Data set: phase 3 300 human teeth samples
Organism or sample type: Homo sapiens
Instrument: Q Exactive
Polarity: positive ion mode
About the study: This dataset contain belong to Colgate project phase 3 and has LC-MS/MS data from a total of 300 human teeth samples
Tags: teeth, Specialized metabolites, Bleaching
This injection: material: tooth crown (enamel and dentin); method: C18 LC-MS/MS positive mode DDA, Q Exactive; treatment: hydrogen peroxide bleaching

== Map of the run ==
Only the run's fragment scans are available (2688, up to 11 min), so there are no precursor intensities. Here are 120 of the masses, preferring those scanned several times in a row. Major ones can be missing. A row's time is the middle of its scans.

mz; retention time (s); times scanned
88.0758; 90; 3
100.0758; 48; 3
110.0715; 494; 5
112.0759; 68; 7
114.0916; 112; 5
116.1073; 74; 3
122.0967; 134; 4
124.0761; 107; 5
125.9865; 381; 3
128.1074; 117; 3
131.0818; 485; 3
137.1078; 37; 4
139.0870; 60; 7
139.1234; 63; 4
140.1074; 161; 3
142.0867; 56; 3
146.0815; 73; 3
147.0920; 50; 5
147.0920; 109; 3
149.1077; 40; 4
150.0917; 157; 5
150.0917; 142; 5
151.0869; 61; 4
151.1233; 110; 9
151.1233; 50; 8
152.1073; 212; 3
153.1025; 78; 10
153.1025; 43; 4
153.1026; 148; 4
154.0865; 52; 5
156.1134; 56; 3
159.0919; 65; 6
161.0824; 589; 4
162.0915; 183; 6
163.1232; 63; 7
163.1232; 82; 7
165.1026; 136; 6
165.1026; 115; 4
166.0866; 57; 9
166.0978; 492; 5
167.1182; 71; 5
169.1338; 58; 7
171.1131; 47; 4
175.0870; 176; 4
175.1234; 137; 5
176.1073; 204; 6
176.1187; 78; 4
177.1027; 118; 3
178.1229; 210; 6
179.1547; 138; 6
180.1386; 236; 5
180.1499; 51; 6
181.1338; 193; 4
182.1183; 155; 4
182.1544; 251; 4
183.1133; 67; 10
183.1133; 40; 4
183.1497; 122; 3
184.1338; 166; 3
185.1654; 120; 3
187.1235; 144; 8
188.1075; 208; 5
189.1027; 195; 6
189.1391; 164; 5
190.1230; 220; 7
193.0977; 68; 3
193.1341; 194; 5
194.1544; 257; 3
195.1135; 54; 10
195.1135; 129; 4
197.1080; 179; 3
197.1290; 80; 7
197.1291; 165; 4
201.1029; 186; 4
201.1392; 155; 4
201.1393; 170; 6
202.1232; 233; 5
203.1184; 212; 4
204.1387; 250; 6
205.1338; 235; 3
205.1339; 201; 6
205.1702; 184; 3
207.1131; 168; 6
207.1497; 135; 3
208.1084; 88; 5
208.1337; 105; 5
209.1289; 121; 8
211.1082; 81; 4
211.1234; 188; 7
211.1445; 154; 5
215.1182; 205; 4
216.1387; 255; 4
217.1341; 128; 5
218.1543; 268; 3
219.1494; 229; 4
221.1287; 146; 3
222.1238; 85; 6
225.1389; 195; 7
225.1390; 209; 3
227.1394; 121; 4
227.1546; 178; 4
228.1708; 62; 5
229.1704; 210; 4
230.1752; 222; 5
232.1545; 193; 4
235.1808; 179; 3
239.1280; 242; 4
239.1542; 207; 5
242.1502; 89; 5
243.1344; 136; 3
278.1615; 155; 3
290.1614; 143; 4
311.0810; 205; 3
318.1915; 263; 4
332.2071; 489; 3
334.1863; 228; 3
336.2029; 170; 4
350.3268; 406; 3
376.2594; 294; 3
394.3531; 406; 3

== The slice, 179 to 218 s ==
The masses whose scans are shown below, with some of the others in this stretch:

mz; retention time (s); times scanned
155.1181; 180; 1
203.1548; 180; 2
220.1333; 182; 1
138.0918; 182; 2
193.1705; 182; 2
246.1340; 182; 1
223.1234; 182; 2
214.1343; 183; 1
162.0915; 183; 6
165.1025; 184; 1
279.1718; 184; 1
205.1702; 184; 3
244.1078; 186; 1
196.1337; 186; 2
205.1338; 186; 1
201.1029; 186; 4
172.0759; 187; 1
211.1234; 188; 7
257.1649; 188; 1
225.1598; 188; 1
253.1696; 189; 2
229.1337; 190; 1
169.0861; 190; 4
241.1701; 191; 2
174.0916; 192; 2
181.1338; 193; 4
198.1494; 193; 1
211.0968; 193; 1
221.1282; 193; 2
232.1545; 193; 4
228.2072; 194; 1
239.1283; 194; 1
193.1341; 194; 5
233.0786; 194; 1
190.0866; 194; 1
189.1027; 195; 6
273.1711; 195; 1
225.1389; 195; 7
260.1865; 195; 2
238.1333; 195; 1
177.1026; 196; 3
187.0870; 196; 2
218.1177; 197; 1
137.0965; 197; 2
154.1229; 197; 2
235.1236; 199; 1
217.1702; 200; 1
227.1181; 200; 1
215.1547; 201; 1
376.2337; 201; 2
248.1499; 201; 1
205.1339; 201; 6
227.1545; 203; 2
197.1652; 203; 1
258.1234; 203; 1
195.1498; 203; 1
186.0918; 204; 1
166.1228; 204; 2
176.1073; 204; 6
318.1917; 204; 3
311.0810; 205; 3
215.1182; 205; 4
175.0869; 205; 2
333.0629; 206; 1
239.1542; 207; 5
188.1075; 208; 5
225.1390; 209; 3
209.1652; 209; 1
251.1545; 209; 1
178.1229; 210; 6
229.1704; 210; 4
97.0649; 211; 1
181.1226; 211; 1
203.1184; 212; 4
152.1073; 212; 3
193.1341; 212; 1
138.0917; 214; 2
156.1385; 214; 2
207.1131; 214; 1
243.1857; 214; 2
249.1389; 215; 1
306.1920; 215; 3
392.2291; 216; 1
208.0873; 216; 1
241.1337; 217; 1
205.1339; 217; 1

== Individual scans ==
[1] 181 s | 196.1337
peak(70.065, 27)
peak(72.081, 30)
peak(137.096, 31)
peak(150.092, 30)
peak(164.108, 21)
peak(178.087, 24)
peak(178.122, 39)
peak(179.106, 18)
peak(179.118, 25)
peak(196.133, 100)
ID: Composition C11H18NO2+; not identified further.
Peak formulas, by exact mass: 70.065 = C4H8N+ | 72.081 = C4H10N+ | 137.096 = C9H13O+ (loss of C2H5NO) | 150.092 = C9H12NO+ (loss of C2H6O) | 164.108 = C10H14NO+ (loss of CH4O) | 178.122 = C11H16NO+ (loss of H2O) | 196.133 = C11H18NO2+ precursor

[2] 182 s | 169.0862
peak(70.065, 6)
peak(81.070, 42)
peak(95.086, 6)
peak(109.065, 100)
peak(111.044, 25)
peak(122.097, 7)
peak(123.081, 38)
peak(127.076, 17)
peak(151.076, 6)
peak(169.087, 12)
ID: Composition C9H13O3+; not identified further.
Peak formulas, by exact mass: 81.070 = C6H9+ (loss of C3H4O3) | 95.086 = C7H11+ (loss of C2H2O3) | 109.065 = C7H9O+ (loss of C2H4O2) | 111.044 = C6H7O2+ (loss of C3H6O) | 123.081 = C8H11O+ (loss of CH2O2) | 127.076 = C7H11O2+ (loss of C2H2O) | 151.076 = C9H11O2+ (loss of H2O) | 169.087 = C9H13O3+ precursor

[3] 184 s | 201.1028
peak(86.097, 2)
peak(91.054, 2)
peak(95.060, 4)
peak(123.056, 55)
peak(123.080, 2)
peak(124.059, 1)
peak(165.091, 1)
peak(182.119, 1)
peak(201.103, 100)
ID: C12H13N2O+; most likely C12H12N2O as [M+H]+. No structure assigned.
Candidates for C12H12N2O [M+H]+, with the chance of each: 3-benzyl-5-methyl-1H-pyrazin-2-one, Cc1c[nH]c(=O)c(Cc2ccccc2)n1: 0.19 | Cc1cnc(Cc2ccccc2)c(=O)[nH]1 (in silico): 0.04 | something else: 0.77
Peak formulas, by exact mass: 95.060 = C5H7N2+ | 123.056 = C6H7N2O+ (loss of C6H6) | 201.103 = C12H13N2O+ precursor

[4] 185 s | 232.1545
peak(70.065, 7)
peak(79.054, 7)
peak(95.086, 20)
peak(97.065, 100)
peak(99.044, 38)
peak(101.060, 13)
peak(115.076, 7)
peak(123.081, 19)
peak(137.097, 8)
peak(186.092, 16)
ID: C11H22NO4+; most likely C11H18O4 as [M+NH4]+. No structure assigned.
Peak formulas, by exact mass: 79.054 = C6H7+ | 95.086 = C7H11+ | 97.065 = C6H9O+ | 99.044 = C5H7O2+ | 101.060 = C5H9O2+ | 115.076 = C6H11O2+ | 123.081 = C8H11O+ | 137.097 = C9H13O+

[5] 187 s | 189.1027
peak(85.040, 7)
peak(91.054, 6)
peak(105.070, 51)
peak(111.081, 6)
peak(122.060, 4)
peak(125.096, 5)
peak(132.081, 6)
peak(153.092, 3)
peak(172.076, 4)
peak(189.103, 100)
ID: Composition C11H13N2O+; not identified further.
Peak formulas, by exact mass: 85.040 = C3H5N2O+ | 91.054 = C7H7+ (loss of C4H6N2O) | 105.070 = C8H9+ (loss of C3H4N2O) | 111.081 = C7H11O+ (loss of C4H2N2) | 122.060 = C7H8NO+ (loss of C4H5N) | 132.081 = C9H10N+ (loss of C2H3NO) | 172.076 = C11H10NO+ (loss of NH3) | 189.103 = C11H13N2O+ precursor

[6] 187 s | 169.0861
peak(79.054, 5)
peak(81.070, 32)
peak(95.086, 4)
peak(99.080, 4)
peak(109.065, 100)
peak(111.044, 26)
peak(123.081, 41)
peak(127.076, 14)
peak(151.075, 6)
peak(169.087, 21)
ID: Composition C9H13O3+; not identified further.
Peak formulas, by exact mass: 79.054 = C6H7+ (loss of C3H6O3) | 81.070 = C6H9+ (loss of C3H4O3) | 95.086 = C7H11+ (loss of C2H2O3) | 99.080 = C6H11O+ (loss of C3H2O2) | 109.065 = C7H9O+ (loss of C2H4O2) | 111.044 = C6H7O2+ (loss of C3H6O) | 123.081 = C8H11O+ (loss of CH2O2) | 127.076 = C7H11O2+ (loss of C2H2O) | 151.075 = C9H11O2+ (loss of H2O) | 169.087 = C9H13O3+ precursor

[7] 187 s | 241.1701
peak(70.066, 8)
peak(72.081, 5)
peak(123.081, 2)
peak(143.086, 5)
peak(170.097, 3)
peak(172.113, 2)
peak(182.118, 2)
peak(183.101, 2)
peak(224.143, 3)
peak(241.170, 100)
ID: C16H21N2+; most likely C16H20N2 as [M+H]+. No structure assigned.
Peak formulas, by exact mass: 70.066 = C4H8N+ | 72.081 = C4H10N+ | 143.086 = C11H11+ (loss of C5H10N2) | 170.097 = C12H12N+ (loss of C4H9N) | 172.113 = C12H14N+ (loss of C4H7N) | 224.143 = C16H18N+ (loss of NH3) | 241.170 = C16H21N2+ precursor

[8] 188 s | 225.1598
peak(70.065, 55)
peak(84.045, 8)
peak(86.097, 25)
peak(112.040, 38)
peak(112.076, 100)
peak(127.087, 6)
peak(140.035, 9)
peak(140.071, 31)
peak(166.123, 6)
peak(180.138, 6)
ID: Composition C12H21N2O2+; not identified further.
Peak formulas, by exact mass: 70.065 = C4H8N+ | 84.045 = C4H6NO+ | 86.097 = C5H12N+ | 112.040 = C5H6NO2+ | 112.076 = C6H10NO+ | 127.087 = C6H11N2O+ (loss of C6H10O) | 140.071 = C7H10NO2+ (loss of C5H11N) | 166.123 = C10H16NO+ (loss of C2H5NO) | 180.138 = C11H18NO+ (loss of CH3NO)

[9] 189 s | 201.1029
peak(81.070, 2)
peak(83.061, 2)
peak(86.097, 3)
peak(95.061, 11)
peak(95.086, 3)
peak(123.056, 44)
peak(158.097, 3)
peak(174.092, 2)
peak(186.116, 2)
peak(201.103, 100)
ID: Composition C12H13N2O+; not identified further.
Peak formulas, by exact mass: 81.070 = C6H9+ | 83.061 = C4H7N2+ | 95.061 = C5H7N2+ | 123.056 = C6H7N2O+ (loss of C6H6) | 158.097 = C11H12N+ (loss of HNCO) | 174.092 = C11H12NO+ (loss of HCN) | 201.103 = C12H13N2O+ precursor

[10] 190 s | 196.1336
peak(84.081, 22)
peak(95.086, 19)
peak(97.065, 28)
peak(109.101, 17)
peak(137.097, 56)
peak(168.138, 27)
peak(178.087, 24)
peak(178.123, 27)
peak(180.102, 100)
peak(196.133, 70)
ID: Composition C11H18NO2+; not identified further.
Peak formulas, by exact mass: 84.081 = C5H10N+ | 95.086 = C7H11+ | 97.065 = C6H9O+ (loss of C5H9NO) | 109.101 = C8H13+ (loss of C3H5NO2) | 137.097 = C9H13O+ (loss of C2H5NO) | 168.138 = C10H18NO+ (loss of CO) | 178.123 = C11H16NO+ (loss of H2O) | 180.102 = C10H14NO2+ (loss of CH4) | 196.133 = C11H18NO2+ precursor

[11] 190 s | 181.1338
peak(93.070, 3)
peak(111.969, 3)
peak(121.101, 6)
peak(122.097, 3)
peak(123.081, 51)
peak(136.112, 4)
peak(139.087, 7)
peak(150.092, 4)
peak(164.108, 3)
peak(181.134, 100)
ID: Composition C10H17N2O+; not identified further.
Peak formulas, by exact mass: 93.070 = C7H9+ (loss of C3H8N2O) | 121.101 = C9H13+ (loss of CH4N2O) | 122.097 = C8H12N+ (loss of C2H5NO) | 123.081 = C8H11O+ (loss of C2H6N2) | 136.112 = C9H14N+ (loss of CH3NO) | 139.087 = C7H11N2O+ (loss of C3H6) | 150.092 = C9H12NO+ (loss of CH5N) | 164.108 = C10H14NO+ (loss of NH3) | 181.134 = C10H17N2O+ precursor

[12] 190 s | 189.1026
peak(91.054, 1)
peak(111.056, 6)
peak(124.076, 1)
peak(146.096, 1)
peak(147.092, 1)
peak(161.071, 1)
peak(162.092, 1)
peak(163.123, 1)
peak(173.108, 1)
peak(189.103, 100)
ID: Composition C11H13N2O+; not identified further.
Peak formulas, by exact mass: 91.054 = C7H7+ (loss of C4H6N2O) | 111.056 = C5H7N2O+ (loss of C6H6) | 124.076 = C7H10NO+ (loss of C4H3N) | 146.096 = C10H12N+ (loss of HNCO) | 147.092 = C9H11N2+ (loss of C2H2O) | 161.071 = C9H9N2O+ (loss of C2H4) | 162.092 = C10H12NO+ (loss of HCN) | 189.103 = C11H13N2O+ precursor

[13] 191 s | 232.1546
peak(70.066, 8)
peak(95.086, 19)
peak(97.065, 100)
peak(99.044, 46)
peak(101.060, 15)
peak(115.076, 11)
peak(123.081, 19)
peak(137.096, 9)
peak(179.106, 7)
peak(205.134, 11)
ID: C11H22NO4+; most likely C11H18O4 as [M+NH4]+. No structure assigned.
Peak formulas, by exact mass: 95.086 = C7H11+ | 97.065 = C6H9O+ | 99.044 = C5H7O2+ | 101.060 = C5H9O2+ | 115.076 = C6H11O2+ | 123.081 = C8H11O+ | 137.096 = C9H13O+ | 179.106 = C11H15O2+ (loss of 2 H2O + NH3)

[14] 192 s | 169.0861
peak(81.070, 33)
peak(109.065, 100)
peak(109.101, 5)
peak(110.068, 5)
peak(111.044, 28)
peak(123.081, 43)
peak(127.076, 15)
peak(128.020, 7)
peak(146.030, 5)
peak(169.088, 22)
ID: Composition C9H13O3+; not identified further.
Peak formulas, by exact mass: 81.070 = C6H9+ (loss of C3H4O3) | 109.065 = C7H9O+ (loss of C2H4O2) | 111.044 = C6H7O2+ (loss of C3H6O) | 123.081 = C8H11O+ (loss of CH2O2) | 127.076 = C7H11O2+ (loss of C2H2O) | 169.088 = C9H13O3+ precursor

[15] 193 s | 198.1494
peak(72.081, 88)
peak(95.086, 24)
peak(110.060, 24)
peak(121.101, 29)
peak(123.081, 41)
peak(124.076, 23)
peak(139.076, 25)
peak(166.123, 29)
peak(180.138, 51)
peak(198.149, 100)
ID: Ion formula probably C11H20NO2+.
Peak formulas, by exact mass: 72.081 = C4H10N+ | 95.086 = C7H11+ | 110.060 = C6H8NO+ (loss of C5H12O) | 121.101 = C9H13+ (loss of C2H7NO2) | 123.081 = C8H11O+ (loss of C3H9NO) | 124.076 = C7H10NO+ (loss of C4H10O) | 139.076 = C8H11O2+ (loss of C3H9N) | 166.123 = C10H16NO+ (loss of CH4O) | 180.138 = C11H18NO+ (loss of H2O) | 198.149 = C11H20NO2+ precursor

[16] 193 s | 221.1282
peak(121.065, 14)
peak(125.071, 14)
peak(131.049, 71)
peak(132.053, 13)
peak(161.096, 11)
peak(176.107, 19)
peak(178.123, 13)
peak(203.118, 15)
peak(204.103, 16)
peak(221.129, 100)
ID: Ion formula probably C12H17N2O2+.
Peak formulas, by exact mass: 121.065 = C8H9O+ | 125.071 = C6H9N2O+ (loss of C6H8O) | 131.049 = C9H7O+ (loss of C3H10N2O) | 161.096 = C11H13O+ (loss of CH4N2O) | 176.107 = C11H14NO+ (loss of CH3NO) | 178.123 = C11H16NO+ (loss of HNCO) | 203.118 = C12H15N2O+ (loss of H2O) | 204.103 = C12H14NO2+ (loss of NH3) | 221.129 = C12H17N2O2+ precursor

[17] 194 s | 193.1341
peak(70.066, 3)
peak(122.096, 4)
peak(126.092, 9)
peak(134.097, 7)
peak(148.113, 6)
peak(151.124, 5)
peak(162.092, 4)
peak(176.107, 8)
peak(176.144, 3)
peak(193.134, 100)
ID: Ion formula probably C11H17N2O+.
Peak formulas, by exact mass: 70.066 = C4H8N+ | 122.096 = C8H12N+ (loss of C3H5NO) | 126.092 = C7H12NO+ (loss of C4H5N) | 134.097 = C9H12N+ (loss of C2H5NO) | 148.113 = C10H14N+ (loss of CH3NO) | 151.124 = C9H15N2+ (loss of C2H2O) | 162.092 = C10H12NO+ (loss of CH5N) | 176.107 = C11H14NO+ (loss of NH3) | 193.134 = C11H17N2O+ precursor

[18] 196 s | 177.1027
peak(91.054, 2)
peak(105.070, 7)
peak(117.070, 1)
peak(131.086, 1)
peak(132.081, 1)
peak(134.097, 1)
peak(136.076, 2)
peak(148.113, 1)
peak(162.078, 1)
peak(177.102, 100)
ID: Composition C10H13N2O+; not identified further.
Peak formulas, by exact mass: 91.054 = C7H7+ (loss of C3H6N2O) | 105.070 = C8H9+ (loss of C2H4N2O) | 117.070 = C9H9+ (loss of CH4N2O) | 132.081 = C9H10N+ (loss of CH3NO) | 134.097 = C9H12N+ (loss of HNCO) | 136.076 = C8H10NO+ (loss of C2H3N) | 177.102 = C10H13N2O+ precursor

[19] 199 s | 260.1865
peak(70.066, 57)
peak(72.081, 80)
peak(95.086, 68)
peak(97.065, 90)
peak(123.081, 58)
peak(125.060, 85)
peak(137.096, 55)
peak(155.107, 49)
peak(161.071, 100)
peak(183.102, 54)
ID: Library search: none. No formula scored well. By mass alone: 155.107 C9H15O2+, 97.065 C6H9O+, 95.086 C7H11+, 72.081 C4H10N+, 70.066 C4H8N+.

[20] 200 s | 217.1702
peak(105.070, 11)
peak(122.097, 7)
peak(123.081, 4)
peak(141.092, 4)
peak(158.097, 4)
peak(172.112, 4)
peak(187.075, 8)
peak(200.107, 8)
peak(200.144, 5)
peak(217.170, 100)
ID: C14H21N2+; most likely C14H20N2 as [M+H]+. No structure assigned.

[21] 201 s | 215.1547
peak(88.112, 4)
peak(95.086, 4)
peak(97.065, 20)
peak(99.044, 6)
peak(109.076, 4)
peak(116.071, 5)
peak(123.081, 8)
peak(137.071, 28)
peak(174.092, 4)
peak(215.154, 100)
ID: Ion formula probably C14H19N2+. This scan alone may not settle the call.

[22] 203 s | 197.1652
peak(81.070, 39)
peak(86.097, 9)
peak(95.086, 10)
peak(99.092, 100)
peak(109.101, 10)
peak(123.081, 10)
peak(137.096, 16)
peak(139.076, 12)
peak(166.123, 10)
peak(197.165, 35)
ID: Ion formula probably C11H21N2O+.
Peak formulas, by exact mass: 81.070 = C6H9+ | 86.097 = C5H12N+ | 95.086 = C7H11+ | 99.092 = C5H11N2+ (loss of C6H10O) | 109.101 = C8H13+ (loss of C3H8N2O) | 123.081 = C8H11O+ (loss of C3H10N2) | 137.096 = C9H13O+ (loss of C2H8N2) | 166.123 = C10H16NO+ (loss of CH5N) | 197.165 = C11H21N2O+ precursor

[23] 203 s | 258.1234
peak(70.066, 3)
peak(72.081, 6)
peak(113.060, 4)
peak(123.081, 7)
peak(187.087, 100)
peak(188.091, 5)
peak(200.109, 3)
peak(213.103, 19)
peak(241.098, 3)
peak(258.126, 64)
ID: C14H16N3O2+; most likely C14H15N3O2 as [M+H]+. No structure assigned. This scan alone may not settle the call.
Peak formulas, by exact mass: 72.081 = C4H10N+ | 113.060 = C6H9O2+ | 123.081 = C8H11O+ | 187.087 = C11H11N2O+ (loss of C3H5NO) | 213.103 = C13H13N2O+ (loss of CH3NO) | 258.126 = C14H16N3O2+ precursor

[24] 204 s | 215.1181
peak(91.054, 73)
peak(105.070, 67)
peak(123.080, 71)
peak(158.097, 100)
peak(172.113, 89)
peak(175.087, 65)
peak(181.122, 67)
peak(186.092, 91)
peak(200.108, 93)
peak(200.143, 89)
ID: Ion formula probably C13H15N2O+.
Peak formulas, by exact mass: 91.054 = C7H7+ | 105.070 = C8H9+ | 123.080 = C8H11O+ (loss of C5H4N2) | 158.097 = C11H12N+ (loss of C2H3NO) | 172.113 = C12H14N+ (loss of HNCO) | 175.087 = C10H11N2O+ (loss of C3H4) | 186.092 = C12H12NO+ (loss of CH3N)

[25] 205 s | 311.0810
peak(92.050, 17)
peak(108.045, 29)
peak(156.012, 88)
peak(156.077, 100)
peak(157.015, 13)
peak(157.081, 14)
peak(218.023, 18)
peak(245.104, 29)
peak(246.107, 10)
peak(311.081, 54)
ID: Putatively Sulfadimethoxine (C12H14N4O4S, [M+H]+): COc1cc(NS(=O)(=O)c2ccc(N)cc2)nc(OC)n1 The spectrum does not separate it from Sulfadoxine (COc1ncnc(NS(=O)(=O)c2ccc(N)cc2)c1OC). Belongs to Benzenoids > Benzene and substituted derivatives.
Peak formulas, by exact mass: 92.050 = C6H6N+ | 108.045 = C6H6NO+ | 156.012 = C6H6NO2S+ | 156.077 = C6H10N3O2+ | 218.023 = C6H8N3O4S+ (loss of C6H7N) | 245.104 = C12H13N4O2+ (loss of H2O2S) | 311.081 = C12H15N4O4S+ precursor

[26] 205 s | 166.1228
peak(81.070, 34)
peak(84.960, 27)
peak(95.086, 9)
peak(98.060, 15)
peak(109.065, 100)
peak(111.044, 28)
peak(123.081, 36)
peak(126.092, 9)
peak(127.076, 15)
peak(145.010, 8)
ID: Composition C10H16NO+; not identified further.
Peak formulas, by exact mass: 81.070 = C6H9+ (loss of C4H7NO) | 95.086 = C7H11+ (loss of C3H5NO) | 98.060 = C5H8NO+ (loss of C5H8) | 109.065 = C7H9O+ (loss of C3H7N) | 123.081 = C8H11O+ (loss of C2H5N) | 126.092 = C7H12NO+ (loss of C3H4)

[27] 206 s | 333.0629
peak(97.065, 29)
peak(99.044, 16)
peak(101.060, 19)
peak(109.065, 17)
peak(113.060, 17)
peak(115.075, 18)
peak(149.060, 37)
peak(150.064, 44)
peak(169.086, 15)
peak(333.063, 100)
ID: Elutes with scan 25, and the two masses fit one molecule, C12H14N4O4S, as [M+H]+ there and [M+Na]+ here. Tentatively Sulfadimethoxine, COc1cc(NS(=O)(=O)c2ccc(N)cc2)nc(OC)n1 (C12H14N4O4S, [M+Na]+). Likely class: Benzene and substituted derivatives. Another ion of the same compound would help confirm this.
Peak formulas, by exact mass: 97.065 = C6H9O+ | 99.044 = C5H7O2+ | 101.060 = C5H9O2+ | 109.065 = C7H9O+ | 113.060 = C6H9O2+ | 115.075 = C6H11O2+ | 149.060 = C9H9O2+ | 150.064 = C5H9N3NaO+ | 169.086 = C9H13O3+ | 333.063 = C12H14N4NaO4S+ precursor

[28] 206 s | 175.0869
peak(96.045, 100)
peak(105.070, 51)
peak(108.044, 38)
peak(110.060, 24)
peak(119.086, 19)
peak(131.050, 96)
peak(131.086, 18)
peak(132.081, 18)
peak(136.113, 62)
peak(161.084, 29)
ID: Composition C10H11N2O+; not identified further.
Peak formulas, by exact mass: 96.045 = C5H6NO+ (loss of C5H5N) | 105.070 = C8H9+ (loss of C2H2N2O) | 108.044 = C6H6NO+ (loss of C4H5N) | 110.060 = C6H8NO+ (loss of C4H3N) | 119.086 = C9H11+ (loss of CN2O) | 131.050 = C9H7O+ (loss of CH4N2) | 132.081 = C9H10N+ (loss of HNCO)

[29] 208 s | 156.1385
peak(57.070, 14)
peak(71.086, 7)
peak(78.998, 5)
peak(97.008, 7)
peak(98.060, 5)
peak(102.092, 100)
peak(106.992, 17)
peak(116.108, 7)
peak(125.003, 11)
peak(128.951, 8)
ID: Composition C9H18NO+; not identified further.
Peak formulas, by exact mass: 57.070 = C4H9+ (loss of C5H9NO) | 71.086 = C5H11+ (loss of C4H7NO) | 98.060 = C5H8NO+ (loss of C4H10) | 102.092 = C5H12NO+ (loss of C4H6) | 116.108 = C6H14NO+ (loss of C3H4)

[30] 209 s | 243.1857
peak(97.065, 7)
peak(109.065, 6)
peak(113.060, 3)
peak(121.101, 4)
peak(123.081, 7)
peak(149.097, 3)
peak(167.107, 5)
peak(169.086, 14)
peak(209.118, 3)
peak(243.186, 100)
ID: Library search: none. No formula scored well. By mass alone: 121.101 C9H13+.

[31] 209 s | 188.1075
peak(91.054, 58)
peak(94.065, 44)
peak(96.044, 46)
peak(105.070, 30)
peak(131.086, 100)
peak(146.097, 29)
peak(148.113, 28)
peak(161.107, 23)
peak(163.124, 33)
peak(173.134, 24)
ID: Ion formula probably C12H14NO+.
Peak formulas, by exact mass: 91.054 = C7H7+ (loss of C5H7NO) | 94.065 = C6H8N+ (loss of C6H6O) | 96.044 = C5H6NO+ (loss of C7H8) | 105.070 = C8H9+ (loss of C4H5NO) | 131.086 = C10H11+ (loss of C2H3NO) | 146.097 = C10H12N+ (loss of C2H2O)

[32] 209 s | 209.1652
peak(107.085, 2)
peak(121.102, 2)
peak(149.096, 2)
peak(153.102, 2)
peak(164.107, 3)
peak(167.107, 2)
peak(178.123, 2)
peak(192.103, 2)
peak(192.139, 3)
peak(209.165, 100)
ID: Ion formula probably C12H21N2O+.
Candidates for C12H20N2O [M+H]+, with the chance of each: Ammodendrine, CC(=O)N1C=C(C2CCCCN2)CCC1: 0.10 | something else: 0.90
Peak formulas, by exact mass: 107.085 = C8H11+ | 121.102 = C9H13+ (loss of C3H8N2O) | 149.096 = C10H13O+ (loss of C2H8N2) | 153.102 = C8H13N2O+ (loss of C4H8) | 164.107 = C10H14NO+ (loss of C2H7N) | 178.123 = C11H16NO+ (loss of CH5N) | 192.139 = C12H18NO+ (loss of NH3) | 209.165 = C12H21N2O+ precursor

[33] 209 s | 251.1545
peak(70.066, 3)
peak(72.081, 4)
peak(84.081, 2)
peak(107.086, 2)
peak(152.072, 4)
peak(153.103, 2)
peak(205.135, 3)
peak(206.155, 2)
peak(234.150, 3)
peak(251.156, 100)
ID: Ion formula probably C17H19N2+. This scan alone may not settle the call.

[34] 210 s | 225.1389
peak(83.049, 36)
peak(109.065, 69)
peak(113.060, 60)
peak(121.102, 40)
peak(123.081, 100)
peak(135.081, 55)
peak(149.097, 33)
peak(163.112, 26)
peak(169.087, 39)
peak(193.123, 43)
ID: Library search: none. No formula scored well. By mass alone: 169.087 C9H13O3+.

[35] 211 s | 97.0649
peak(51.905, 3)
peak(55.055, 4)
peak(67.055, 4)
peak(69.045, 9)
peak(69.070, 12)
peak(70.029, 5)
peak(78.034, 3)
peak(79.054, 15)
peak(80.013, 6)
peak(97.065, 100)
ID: C6H9O+; most likely C6H8O as [M+H]+. No structure assigned.
Candidates for C6H8O [M+H]+, with the chance of each: 2-cyclohexen-1-one, O=C1C=CCCC1: 0.13 | 3-methyl-2-cyclopenten-1-one, CC1=CC(=O)CC1: 0.11 | CC1=CCCC1=O: 0.06 | something else: 0.70
Peak formulas, by exact mass: 55.055 = C4H7+ (loss of C2H2O) | 67.055 = C5H7+ (loss of CH2O) | 69.070 = C5H9+ (loss of CO) | 79.054 = C6H7+ (loss of H2O) | 97.065 = C6H9O+ precursor

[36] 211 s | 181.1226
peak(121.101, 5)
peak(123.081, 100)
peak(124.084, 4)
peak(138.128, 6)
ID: Ion formula probably C11H17O2+. This spectrum alone may not be enough to confirm it.
Peak formulas, by exact mass: 121.101 = C9H13+ (loss of C2H4O2) | 123.081 = C8H11O+ (loss of C3H6O)

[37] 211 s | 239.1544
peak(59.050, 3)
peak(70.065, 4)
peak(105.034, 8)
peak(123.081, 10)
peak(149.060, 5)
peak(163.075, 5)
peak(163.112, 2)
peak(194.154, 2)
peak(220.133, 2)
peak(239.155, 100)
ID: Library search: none. No formula scored well. By mass alone: 59.050 C3H7O+.

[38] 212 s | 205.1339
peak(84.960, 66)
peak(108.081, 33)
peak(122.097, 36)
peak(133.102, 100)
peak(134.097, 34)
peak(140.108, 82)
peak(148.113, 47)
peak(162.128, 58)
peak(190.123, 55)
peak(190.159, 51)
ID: Ion formula probably C12H17N2O+.
Peak formulas, by exact mass: 108.081 = C7H10N+ (loss of C5H7NO) | 122.097 = C8H12N+ (loss of C4H5NO) | 133.102 = C10H13+ (loss of C2H4N2O) | 134.097 = C9H12N+ (loss of C3H5NO) | 140.108 = C8H14NO+ (loss of C4H3N) | 148.113 = C10H14N+ (loss of C2H3NO) | 162.128 = C11H16N+ (loss of HNCO)

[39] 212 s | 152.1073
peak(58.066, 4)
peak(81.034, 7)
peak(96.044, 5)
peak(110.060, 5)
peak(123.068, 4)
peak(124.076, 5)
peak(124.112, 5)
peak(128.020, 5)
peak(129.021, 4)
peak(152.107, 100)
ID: Composition C9H14NO+; not identified further.
Peak formulas, by exact mass: 58.066 = C3H8N+ (loss of C6H6O) | 81.034 = C5H5O+ (loss of C4H9N) | 96.044 = C5H6NO+ (loss of C4H8) | 110.060 = C6H8NO+ (loss of C3H6) | 123.068 = C7H9NO+• | 124.076 = C7H10NO+ (loss of C2H4) | 124.112 = C8H14N+ (loss of CO) | 152.107 = C9H14NO+ precursor

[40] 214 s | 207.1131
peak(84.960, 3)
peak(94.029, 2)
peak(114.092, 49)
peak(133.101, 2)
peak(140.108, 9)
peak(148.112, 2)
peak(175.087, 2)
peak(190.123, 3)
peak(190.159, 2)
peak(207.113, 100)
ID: Composition C11H15N2O2+; not identified further.
Candidates for C11H16N2O3 [M+H-H2O]+, with the chance of each: COC1CC(CO)N(C(=O)c2ccc[nH]2)C1: 0.21 | something else: 0.79
Peak formulas, by exact mass: 114.092 = C6H12NO+ (loss of C5H3NO) | 140.108 = C8H14NO+ (loss of C3HNO) | 148.112 = C10H14N+ (loss of CHNO2) | 175.087 = C10H11N2O+ (loss of CH4O) | 207.113 = C11H15N2O2+ precursor

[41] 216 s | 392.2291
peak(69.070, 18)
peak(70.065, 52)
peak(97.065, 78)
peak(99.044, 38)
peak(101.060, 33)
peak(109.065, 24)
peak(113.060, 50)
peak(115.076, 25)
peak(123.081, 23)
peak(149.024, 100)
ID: Composition C18H34NO8+; not identified further.
Peak formulas, by exact mass: 69.070 = C5H9+ | 97.065 = C6H9O+ | 99.044 = C5H7O2+ | 101.060 = C5H9O2+ | 109.065 = C7H9O+ | 113.060 = C6H9O2+ | 115.076 = C6H11O2+ | 123.081 = C8H11O+ | 149.024 = C8H5O3+

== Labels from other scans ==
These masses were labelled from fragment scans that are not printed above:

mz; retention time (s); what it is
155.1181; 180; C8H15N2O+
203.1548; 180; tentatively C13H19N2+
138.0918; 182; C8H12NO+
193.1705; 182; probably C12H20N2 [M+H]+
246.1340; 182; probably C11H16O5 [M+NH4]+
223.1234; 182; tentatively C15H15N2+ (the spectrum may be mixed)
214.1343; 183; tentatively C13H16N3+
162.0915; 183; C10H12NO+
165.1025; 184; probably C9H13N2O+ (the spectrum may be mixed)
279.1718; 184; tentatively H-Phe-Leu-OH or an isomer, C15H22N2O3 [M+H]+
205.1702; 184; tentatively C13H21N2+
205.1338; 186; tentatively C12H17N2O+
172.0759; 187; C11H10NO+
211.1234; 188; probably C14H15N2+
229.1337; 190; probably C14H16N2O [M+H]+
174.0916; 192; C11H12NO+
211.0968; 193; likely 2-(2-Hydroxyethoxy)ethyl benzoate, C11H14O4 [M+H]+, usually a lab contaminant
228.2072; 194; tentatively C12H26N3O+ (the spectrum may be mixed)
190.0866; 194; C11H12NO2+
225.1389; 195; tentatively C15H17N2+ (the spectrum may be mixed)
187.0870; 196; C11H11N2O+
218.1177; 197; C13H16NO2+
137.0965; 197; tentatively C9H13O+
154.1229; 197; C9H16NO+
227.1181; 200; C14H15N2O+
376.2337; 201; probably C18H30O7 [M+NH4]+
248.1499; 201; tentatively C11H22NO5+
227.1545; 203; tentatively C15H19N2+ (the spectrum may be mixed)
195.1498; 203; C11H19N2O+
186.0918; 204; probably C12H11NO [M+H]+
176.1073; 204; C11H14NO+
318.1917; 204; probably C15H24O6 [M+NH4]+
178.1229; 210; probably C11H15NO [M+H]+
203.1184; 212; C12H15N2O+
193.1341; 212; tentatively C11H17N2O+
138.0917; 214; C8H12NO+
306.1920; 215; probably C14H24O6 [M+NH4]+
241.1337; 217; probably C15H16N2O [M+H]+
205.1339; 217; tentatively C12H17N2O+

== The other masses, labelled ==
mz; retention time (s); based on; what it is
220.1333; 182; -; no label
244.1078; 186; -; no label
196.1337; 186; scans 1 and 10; C11H18NO2+
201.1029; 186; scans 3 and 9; probably C12H12N2O [M+H]+
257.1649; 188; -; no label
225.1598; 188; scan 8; C12H21N2O2+
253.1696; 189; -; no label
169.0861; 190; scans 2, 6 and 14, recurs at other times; C9H13O3+ (perhaps background, or a peak's tail)
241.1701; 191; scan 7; probably C16H20N2 [M+H]+
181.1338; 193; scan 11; C10H17N2O+
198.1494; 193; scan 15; tentatively C11H20NO2+
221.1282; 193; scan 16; tentatively C12H17N2O2+
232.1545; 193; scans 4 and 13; probably C11H18O4 [M+NH4]+
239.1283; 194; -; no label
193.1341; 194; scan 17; tentatively C11H17N2O+
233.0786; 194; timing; probably [M+Na]+ of the molecule that gives 211.0968 (likely 2-(2-Hydroxyethoxy)ethyl benzoate), usually a lab contaminant
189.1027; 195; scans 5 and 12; C11H13N2O+
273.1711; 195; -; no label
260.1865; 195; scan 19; no label
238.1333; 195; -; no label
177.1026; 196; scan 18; C10H13N2O+
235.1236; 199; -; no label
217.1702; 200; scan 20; probably C14H20N2 [M+H]+
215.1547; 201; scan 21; tentatively C14H19N2+
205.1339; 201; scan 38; tentatively C12H17N2O+
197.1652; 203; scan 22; tentatively C11H21N2O+
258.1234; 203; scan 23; probably C14H15N3O2 [M+H]+
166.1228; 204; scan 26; C10H16NO+
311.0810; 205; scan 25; putatively Sulfadimethoxine or an isomer, C12H14N4O4S [M+H]+, often an added standard
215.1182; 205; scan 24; tentatively C13H15N2O+
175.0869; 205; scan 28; C10H11N2O+
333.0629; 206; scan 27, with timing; probably [M+Na]+ of the molecule that gives 311.0810 (putatively Sulfadimethoxine or an isomer), often an added standard
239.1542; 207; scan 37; no label
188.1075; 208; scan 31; tentatively C12H14NO+
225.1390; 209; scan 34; no label
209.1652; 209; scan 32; tentatively C12H21N2O+
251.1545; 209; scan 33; tentatively C17H19N2+
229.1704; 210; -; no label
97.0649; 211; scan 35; probably C6H8O [M+H]+
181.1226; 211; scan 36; tentatively C11H17O2+
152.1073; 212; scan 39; C9H14NO+
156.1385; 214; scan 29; C9H18NO+
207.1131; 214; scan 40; C11H15N2O2+
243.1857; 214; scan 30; no label
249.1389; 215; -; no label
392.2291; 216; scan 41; C18H34NO8+
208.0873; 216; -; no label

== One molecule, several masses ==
- At 193 s, 2 masses probably come from one molecule, likely 2-(2-Hydroxyethoxy)ethyl benzoate (C11H14O4), usually a lab contaminant: 211.0968 [M+H]+ and 233.0786 [M+Na]+.
- At 205 s, 2 masses probably come from one molecule, putatively Sulfadimethoxine or an isomer (C12H14N4O4S), often an added standard: 311.0810 [M+H]+ and 333.0629 [M+Na]+.